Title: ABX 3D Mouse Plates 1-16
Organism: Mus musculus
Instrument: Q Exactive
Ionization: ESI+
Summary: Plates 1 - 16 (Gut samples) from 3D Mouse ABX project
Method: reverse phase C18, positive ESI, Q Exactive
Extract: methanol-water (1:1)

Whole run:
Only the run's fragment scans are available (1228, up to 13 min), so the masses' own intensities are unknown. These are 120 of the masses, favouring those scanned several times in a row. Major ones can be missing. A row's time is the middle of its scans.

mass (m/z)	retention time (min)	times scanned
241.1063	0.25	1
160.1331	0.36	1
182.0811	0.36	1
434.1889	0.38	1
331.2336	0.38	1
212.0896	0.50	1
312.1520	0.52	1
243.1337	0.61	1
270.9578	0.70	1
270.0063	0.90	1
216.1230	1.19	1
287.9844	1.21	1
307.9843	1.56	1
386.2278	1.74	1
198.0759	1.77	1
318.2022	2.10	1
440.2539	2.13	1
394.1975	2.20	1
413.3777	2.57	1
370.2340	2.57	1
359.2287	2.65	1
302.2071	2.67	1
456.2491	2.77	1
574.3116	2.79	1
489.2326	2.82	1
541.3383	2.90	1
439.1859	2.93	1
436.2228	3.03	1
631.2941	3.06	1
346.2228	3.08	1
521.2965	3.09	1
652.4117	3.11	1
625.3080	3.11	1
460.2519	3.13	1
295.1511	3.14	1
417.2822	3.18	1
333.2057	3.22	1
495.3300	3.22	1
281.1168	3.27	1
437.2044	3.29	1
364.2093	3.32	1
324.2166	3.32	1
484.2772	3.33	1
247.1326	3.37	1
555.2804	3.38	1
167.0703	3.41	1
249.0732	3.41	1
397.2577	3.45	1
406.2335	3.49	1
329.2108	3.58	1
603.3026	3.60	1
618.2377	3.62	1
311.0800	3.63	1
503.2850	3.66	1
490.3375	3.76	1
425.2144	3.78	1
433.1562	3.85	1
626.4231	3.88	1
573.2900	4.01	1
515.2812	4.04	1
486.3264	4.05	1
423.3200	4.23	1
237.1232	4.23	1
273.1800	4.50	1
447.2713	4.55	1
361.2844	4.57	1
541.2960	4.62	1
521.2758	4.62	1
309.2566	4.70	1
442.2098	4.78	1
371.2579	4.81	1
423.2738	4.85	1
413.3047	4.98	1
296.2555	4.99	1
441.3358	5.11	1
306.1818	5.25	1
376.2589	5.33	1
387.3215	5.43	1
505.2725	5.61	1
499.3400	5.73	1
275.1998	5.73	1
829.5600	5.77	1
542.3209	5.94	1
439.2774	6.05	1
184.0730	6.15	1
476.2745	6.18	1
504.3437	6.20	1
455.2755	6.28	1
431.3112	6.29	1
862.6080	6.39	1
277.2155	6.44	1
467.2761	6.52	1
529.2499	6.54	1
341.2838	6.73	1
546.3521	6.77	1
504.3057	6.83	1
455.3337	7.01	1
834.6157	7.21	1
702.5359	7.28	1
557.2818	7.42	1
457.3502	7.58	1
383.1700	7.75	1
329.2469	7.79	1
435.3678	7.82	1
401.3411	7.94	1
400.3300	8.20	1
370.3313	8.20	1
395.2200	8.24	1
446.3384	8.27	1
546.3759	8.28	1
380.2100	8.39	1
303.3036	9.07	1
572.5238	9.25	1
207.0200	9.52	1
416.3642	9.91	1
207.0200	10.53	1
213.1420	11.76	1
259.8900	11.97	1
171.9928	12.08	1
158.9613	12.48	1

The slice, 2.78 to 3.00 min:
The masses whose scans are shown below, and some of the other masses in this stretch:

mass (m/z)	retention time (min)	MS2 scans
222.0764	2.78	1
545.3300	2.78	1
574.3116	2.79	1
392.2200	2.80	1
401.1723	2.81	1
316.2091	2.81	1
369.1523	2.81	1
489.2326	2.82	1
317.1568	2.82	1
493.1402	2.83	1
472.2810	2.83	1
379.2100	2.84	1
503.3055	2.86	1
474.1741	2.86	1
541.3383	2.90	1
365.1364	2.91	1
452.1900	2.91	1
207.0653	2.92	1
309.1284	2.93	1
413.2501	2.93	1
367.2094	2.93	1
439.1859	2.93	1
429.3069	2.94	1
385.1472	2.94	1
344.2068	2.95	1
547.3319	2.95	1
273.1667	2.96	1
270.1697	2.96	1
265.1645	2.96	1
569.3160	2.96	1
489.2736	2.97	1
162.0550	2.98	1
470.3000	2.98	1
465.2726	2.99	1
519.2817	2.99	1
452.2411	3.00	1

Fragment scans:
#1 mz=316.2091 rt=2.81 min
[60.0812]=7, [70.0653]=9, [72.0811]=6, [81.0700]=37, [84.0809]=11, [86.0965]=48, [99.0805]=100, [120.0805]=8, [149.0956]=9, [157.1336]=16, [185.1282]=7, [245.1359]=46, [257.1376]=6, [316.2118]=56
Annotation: Fragments with one fitting formula: 157.1336 C8H17N2O+, 120.0805 C8H10N+, 99.0805 C6H11O+, 86.0965 C5H12N+, 84.0809 C5H10N+, 81.0700 C6H9+, 72.0811 C4H10N+, 70.0653 C4H8N+, 60.0812 C3H10N+. Commonly read as 86.0965 (leucine or isoleucine immonium), though other structures fit. No formula scored well. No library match.

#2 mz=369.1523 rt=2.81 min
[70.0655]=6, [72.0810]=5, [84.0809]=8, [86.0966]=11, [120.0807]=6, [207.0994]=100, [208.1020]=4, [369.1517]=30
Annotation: Precursor loses C6H10O5 to 207.0994. Fragments with one fitting formula: 120.0807 C8H10N+, 86.0966 C5H12N+, 84.0809 C5H10N+, 70.0655 C4H8N+. No formula scored well. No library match.

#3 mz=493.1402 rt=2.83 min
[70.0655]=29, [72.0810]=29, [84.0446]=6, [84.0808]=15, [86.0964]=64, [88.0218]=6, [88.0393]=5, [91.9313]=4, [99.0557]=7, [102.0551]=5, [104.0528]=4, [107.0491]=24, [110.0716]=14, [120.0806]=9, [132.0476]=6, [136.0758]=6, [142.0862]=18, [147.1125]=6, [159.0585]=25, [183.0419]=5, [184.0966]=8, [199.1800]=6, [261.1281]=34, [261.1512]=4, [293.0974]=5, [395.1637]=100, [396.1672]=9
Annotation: Precursor loses H3PO4 to 395.1637. Fragments with one fitting formula: 147.1125 C6H15N2O2+, 136.0758 C8H10NO+, 120.0806 C8H10N+, 102.0551 C4H8NO2+, 99.0557 C4H7N2O+, 86.0964 C5H12N+, 84.0808 C5H10N+, 84.0446 C4H6NO+, 72.0810 C4H10N+, 70.0655 C4H8N+. Commonly read as 86.0964 (leucine or isoleucine immonium), 70.0655 (proline immonium), though other structures fit. No formula scored well. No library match.

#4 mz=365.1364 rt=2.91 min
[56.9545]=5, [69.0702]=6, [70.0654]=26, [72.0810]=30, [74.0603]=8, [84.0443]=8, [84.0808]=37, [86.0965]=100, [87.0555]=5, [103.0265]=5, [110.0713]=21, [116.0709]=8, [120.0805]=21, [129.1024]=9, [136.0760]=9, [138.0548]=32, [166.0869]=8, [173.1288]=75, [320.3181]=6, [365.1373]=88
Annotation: Fragments with one fitting formula: 166.0869 C9H12NO2+, 136.0760 C8H10NO+, 129.1024 C6H13N2O+, 120.0805 C8H10N+, 116.0709 C5H10NO2+, 110.0713 C5H8N3+, 87.0555 C3H7N2O+, 86.0965 C5H12N+, 84.0808 C5H10N+, 84.0443 C4H6NO+, 74.0603 C3H8NO+, 72.0810 C4H10N+, 70.0654 C4H8N+, 69.0702 C5H9+. Commonly read as 120.0805 (phenylalanine immonium), 110.0713 (histidine immonium), 86.0965 (leucine or isoleucine immonium), though other structures fit. Ranked ion formulas (unconfirmed): C14H25N2O7S+, score 0.08. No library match.

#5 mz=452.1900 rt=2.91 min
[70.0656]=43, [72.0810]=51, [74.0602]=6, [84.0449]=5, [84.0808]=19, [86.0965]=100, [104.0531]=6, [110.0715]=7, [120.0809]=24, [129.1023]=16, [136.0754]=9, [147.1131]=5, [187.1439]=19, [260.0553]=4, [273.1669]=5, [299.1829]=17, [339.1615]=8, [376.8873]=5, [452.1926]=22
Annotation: Fragments with one fitting formula: 129.1023 C6H13N2O+, 120.0809 C8H10N+, 86.0965 C5H12N+, 84.0808 C5H10N+, 84.0449 C4H6NO+, 74.0602 C3H8NO+, 72.0810 C4H10N+, 70.0656 C4H8N+. Commonly read as 120.0809 (phenylalanine immonium), 86.0965 (leucine or isoleucine immonium), 84.0808 (lysine or pipecolate immonium), though other structures fit. Ranked ion formulas (unconfirmed): C21H27N5NaO5+, score 0.15. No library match.

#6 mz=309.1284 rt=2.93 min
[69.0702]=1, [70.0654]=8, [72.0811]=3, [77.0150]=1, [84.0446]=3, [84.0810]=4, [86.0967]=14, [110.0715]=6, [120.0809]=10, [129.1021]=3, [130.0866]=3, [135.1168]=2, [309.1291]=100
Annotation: Best ion formula, uncertain: C11H21N2O8+. The call may need more than this one scan. Confidence 0.57.
Peak assignments: 309.1291 precursor | 135.1168 C10H15+ | 130.0866 C6H12NO2+ | 129.1021 C6H13N2O+ | 120.0809 C8H10N+ | 86.0967 C5H12N+ | 84.0810 C5H10N+ | 84.0446 C4H6NO+ | 72.0811 C4H10N+ | 70.0654 C4H8N+ | 69.0702 C5H9+
Chance of each structure for C11H20N2O8 [M+H]+: NC(=O)CCC(NCC(=O)C(O)C(O)C(O)CO)C(=O)O (0.22) | not listed (0.78)

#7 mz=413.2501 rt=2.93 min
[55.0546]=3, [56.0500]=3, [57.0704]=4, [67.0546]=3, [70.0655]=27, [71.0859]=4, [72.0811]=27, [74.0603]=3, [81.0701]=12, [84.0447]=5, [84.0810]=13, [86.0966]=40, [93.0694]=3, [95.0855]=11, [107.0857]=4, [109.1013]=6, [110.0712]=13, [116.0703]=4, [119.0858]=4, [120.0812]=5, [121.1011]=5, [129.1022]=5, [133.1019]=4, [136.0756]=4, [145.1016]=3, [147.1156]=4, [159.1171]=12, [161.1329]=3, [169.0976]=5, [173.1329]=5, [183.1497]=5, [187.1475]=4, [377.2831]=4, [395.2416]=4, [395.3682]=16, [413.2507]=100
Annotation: Fragments with one fitting formula: 173.1329 C13H17+, 161.1329 C12H17+, 159.1171 C12H15+, 145.1016 C11H13+, 133.1019 C10H13+, 121.1011 C9H13+, 120.0812 C8H10N+, 119.0858 C9H11+, 116.0703 C5H10NO2+, 110.0712 C5H8N3+, 109.1013 C8H13+, 107.0857 C8H11+, 95.0855 C7H11+, 93.0694 C7H9+, 86.0966 C5H12N+, 84.0810 C5H10N+, 84.0447 C4H6NO+, 81.0701 C6H9+, 74.0603 C3H8NO+, 72.0811 C4H10N+, 71.0859 C5H11+, 70.0655 C4H8N+, 67.0546 C5H7+, 57.0704 C4H9+, 56.0500 C3H6N+, 55.0546 C4H7+. Commonly read as 110.0712 (histidine immonium), 86.0966 (leucine or isoleucine immonium), 84.0810 (lysine or pipecolate immonium), though other structures fit. Ranked ion formulas (unconfirmed): C18H33N6O5+, score 0.30. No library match.

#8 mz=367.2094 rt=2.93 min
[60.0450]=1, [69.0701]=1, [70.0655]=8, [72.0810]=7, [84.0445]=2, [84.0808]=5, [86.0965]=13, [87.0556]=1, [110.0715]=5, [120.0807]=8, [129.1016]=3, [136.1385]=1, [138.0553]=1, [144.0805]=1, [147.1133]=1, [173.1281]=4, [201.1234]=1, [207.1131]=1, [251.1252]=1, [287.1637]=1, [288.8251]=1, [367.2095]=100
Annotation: Fragments with one fitting formula: 144.0805 C10H10N+, 138.0553 C7H8NO2+, 120.0807 C8H10N+, 87.0556 C3H7N2O+, 86.0965 C5H12N+, 84.0808 C5H10N+, 84.0445 C4H6NO+, 72.0810 C4H10N+, 70.0655 C4H8N+, 69.0701 C5H9+, 60.0450 C2H6NO+. Commonly read as 120.0807 (phenylalanine immonium), 86.0965 (leucine or isoleucine immonium), 84.0808 (lysine or pipecolate immonium), though other structures fit. No formula scored well. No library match.

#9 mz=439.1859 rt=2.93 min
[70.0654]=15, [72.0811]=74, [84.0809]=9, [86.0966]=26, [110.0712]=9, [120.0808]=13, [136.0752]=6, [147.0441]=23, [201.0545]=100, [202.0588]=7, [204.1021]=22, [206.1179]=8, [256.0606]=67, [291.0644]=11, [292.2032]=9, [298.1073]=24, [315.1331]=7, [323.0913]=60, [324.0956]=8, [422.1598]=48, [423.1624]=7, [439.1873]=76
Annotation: Best ion formula, uncertain: C24H27N2O6+. Confidence 0.88.
Peak assignments: 439.1873 precursor | 422.1598 C24H24NO6+ | 323.0913 C19H15O5+ | 315.1331 C17H19N2O4+ | 298.1073 C17H16NO4+ | 291.0644 C18H11O4+ | 256.0606 C14H10NO4+ | 206.1179 C12H16NO2+ | 204.1021 C12H14NO2+ | 201.0545 C12H9O3+ | 147.0441 C9H7O2+ | 136.0752 C8H10NO+ | 120.0808 C8H10N+ | 86.0966 C5H12N+ | 84.0809 C5H10N+ | 72.0811 C4H10N+ | 70.0654 C4H8N+

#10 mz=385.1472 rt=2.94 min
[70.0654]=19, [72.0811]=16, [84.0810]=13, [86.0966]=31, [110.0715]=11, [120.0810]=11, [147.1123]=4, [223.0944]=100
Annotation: Precursor loses C6H10O5 to 223.0944. Fragments with one fitting formula: 120.0810 C8H10N+, 86.0966 C5H12N+, 84.0810 C5H10N+, 72.0811 C4H10N+, 70.0654 C4H8N+. Commonly read as 86.0966 (leucine or isoleucine immonium), 70.0654 (proline immonium), though other structures fit. No formula scored well. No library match.

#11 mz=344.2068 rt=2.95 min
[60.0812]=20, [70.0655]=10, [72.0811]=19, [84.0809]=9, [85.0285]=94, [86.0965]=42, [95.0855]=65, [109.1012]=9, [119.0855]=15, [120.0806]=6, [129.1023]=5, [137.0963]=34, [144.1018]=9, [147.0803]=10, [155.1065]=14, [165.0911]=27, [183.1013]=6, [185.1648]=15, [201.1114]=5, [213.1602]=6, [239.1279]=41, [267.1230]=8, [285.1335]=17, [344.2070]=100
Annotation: Level 3: CAR 10:2;O2 | C17H29NO6 | [M+H]+.
Peak assignments: 344.2070 precursor | 285.1335 C14H21O6+ | 267.1230 C14H19O5+ | 239.1279 C13H19O4+ | 201.1114 C10H17O4+ | 183.1013 C10H15O3+ | 165.0911 C10H13O2+ | 155.1065 C9H15O2+ | 147.0803 C10H11O+ | 144.1018 C7H14NO2+ | 137.0963 C9H13O+ | 120.0806 C8H10N+ | 119.0855 C9H11+ | 109.1012 C8H13+ | 95.0855 C7H11+ | 86.0965 C5H12N+ | 85.0285 C4H5O2+ | 84.0809 C5H10N+ | 72.0811 C4H10N+ | 70.0655 C4H8N+ | 60.0812 C3H10N+

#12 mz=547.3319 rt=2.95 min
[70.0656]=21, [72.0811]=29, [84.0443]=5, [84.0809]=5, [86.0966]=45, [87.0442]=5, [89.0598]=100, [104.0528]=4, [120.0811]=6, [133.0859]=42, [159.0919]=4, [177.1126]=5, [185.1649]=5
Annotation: Fragments with one fitting formula: 120.0811 C8H10N+, 89.0598 C4H9O2+, 86.0966 C5H12N+, 84.0809 C5H10N+, 72.0811 C4H10N+, 70.0656 C4H8N+. Commonly read as 89.0598 (polyethylene glycol unit), 86.0966 (leucine or isoleucine immonium), 70.0656 (proline immonium), though other structures fit. No formula scored well. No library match.

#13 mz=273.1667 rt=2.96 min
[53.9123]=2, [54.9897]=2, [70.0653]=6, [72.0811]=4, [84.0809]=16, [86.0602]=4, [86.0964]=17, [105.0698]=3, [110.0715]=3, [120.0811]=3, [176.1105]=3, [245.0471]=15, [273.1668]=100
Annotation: Fragments with one fitting formula: 105.0698 C8H9+, 86.0964 C5H12N+, 72.0811 C4H10N+, 70.0653 C4H8N+. Commonly read as 86.0964 (leucine or isoleucine immonium), 70.0653 (proline immonium), though other structures fit. No formula scored well. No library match.

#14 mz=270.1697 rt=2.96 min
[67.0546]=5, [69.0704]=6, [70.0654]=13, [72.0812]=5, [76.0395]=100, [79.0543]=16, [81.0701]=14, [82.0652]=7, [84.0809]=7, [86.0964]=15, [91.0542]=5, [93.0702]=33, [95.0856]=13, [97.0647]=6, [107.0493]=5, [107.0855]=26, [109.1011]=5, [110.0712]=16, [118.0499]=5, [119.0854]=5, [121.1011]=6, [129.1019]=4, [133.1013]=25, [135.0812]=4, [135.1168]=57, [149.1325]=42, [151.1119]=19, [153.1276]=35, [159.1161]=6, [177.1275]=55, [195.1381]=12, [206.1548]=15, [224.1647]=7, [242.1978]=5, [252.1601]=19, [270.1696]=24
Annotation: The ion is C14H24NO4+. Confidence 1.00.
Peak assignments: 270.1696 precursor | 252.1601 C14H22NO3+ | 224.1647 C13H22NO2+ | 206.1548 C13H20NO+ | 195.1381 C12H19O2+ | 177.1275 C12H17O+ | 159.1161 C12H15+ | 153.1276 C10H17O+ | 151.1119 C10H15O+ | 149.1325 C11H17+ | 135.1168 C10H15+ | 135.0812 C9H11O+ | 133.1013 C10H13+ | 121.1011 C9H13+ | 119.0854 C9H11+ | 118.0499 C4H8NO3+ | 109.1011 C8H13+ | 107.0855 C8H11+ | 107.0493 C7H7O+ | 97.0647 C6H9O+ | 95.0856 C7H11+ | 93.0702 C7H9+ | 91.0542 C7H7+ | 86.0964 C5H12N+ | 84.0809 C5H10N+ | 82.0652 C5H8N+ | 81.0701 C6H9+ | 79.0543 C6H7+ | 76.0395 C2H6NO2+ | 72.0812 C4H10N+ | 70.0654 C4H8N+ | 69.0704 C5H9+ | 67.0546 C5H7+
Chance of each structure for C14H23NO4 [M+H]+: CCCCCC1C(=O)CCC1CC(=O)NCC(=O)O (in silico) (0.12) | not listed (0.88)

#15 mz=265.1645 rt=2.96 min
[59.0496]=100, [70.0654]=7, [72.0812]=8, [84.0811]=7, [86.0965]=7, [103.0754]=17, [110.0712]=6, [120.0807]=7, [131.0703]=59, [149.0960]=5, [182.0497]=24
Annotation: C12H25O6+; most likely C12H24O6 as [M+H]+. No structure assigned. A better scan would help confirm this. Confidence 0.78.
Peak assignments: 149.0960 C10H13O+ | 131.0703 C6H11O3+ | 103.0754 C5H11O2+ | 59.0496 C3H7O+

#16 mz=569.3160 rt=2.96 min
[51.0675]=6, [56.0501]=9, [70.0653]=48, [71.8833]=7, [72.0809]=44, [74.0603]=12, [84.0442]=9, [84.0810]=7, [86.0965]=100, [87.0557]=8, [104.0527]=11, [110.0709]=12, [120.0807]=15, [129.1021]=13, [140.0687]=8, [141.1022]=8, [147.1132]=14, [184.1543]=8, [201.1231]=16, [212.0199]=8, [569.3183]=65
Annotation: Fragments with one fitting formula: 147.1132 C6H15N2O2+, 120.0807 C8H10N+, 110.0709 C5H8N3+, 87.0557 C3H7N2O+, 86.0965 C5H12N+, 84.0810 C5H10N+, 84.0442 C4H6NO+, 74.0603 C3H8NO+, 72.0809 C4H10N+, 70.0653 C4H8N+, 56.0501 C3H6N+. Commonly read as 86.0965 (leucine or isoleucine immonium), 70.0653 (proline immonium), though other structures fit. No formula scored well. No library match.

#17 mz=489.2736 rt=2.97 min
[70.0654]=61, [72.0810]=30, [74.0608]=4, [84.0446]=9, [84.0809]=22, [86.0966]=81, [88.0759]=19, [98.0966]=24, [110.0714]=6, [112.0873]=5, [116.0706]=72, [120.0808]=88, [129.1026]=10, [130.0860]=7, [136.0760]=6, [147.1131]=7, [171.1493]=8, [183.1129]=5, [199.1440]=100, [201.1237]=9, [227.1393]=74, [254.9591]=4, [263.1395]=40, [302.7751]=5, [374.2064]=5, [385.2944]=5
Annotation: Fragments with one fitting formula: 147.1131 C6H15N2O2+, 136.0760 C8H10NO+, 129.1026 C6H13N2O+, 120.0808 C8H10N+, 116.0706 C5H10NO2+, 98.0966 C6H12N+, 88.0759 C4H10NO+, 86.0966 C5H12N+, 84.0809 C5H10N+, 84.0446 C4H6NO+, 72.0810 C4H10N+, 70.0654 C4H8N+. Commonly read as 120.0808 (phenylalanine immonium), 86.0966 (leucine or isoleucine immonium), 84.0809 (lysine or pipecolate immonium), though other structures fit. Ranked ion formulas (unconfirmed): C30H37N2O4+, score 0.37. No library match.

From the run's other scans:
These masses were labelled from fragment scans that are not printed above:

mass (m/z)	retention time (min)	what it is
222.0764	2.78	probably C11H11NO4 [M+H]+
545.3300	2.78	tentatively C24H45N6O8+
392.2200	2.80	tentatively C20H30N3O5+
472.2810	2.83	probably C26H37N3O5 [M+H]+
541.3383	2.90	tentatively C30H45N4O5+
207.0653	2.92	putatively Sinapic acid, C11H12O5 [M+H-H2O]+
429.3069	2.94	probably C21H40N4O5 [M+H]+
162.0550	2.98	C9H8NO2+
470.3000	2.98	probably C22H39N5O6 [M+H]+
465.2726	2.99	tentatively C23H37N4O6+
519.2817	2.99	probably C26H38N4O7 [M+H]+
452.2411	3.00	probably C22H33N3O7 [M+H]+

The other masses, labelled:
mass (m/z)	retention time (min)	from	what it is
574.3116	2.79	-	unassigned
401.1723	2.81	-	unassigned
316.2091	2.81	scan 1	unassigned
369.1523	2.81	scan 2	unassigned
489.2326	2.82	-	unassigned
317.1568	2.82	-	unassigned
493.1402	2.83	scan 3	unassigned
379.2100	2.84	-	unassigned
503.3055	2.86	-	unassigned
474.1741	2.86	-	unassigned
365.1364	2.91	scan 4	unassigned
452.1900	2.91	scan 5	unassigned
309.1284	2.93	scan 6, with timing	tentatively C11H21N2O8+, though it may just be [M+2Na-H]+ of the molecule that gives 265.1645 (C12H24O6)
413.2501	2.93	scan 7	unassigned
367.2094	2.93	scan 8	unassigned
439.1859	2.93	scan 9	tentatively C24H27N2O6+
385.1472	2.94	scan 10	unassigned
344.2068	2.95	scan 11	CAR 10:2;O2, C17H29NO6 [M+H]+
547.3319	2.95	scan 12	unassigned
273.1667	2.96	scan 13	unassigned
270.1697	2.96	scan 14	C14H24NO4+
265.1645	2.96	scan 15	probably C12H24O6 [M+H]+
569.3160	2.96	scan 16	unassigned
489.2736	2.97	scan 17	unassigned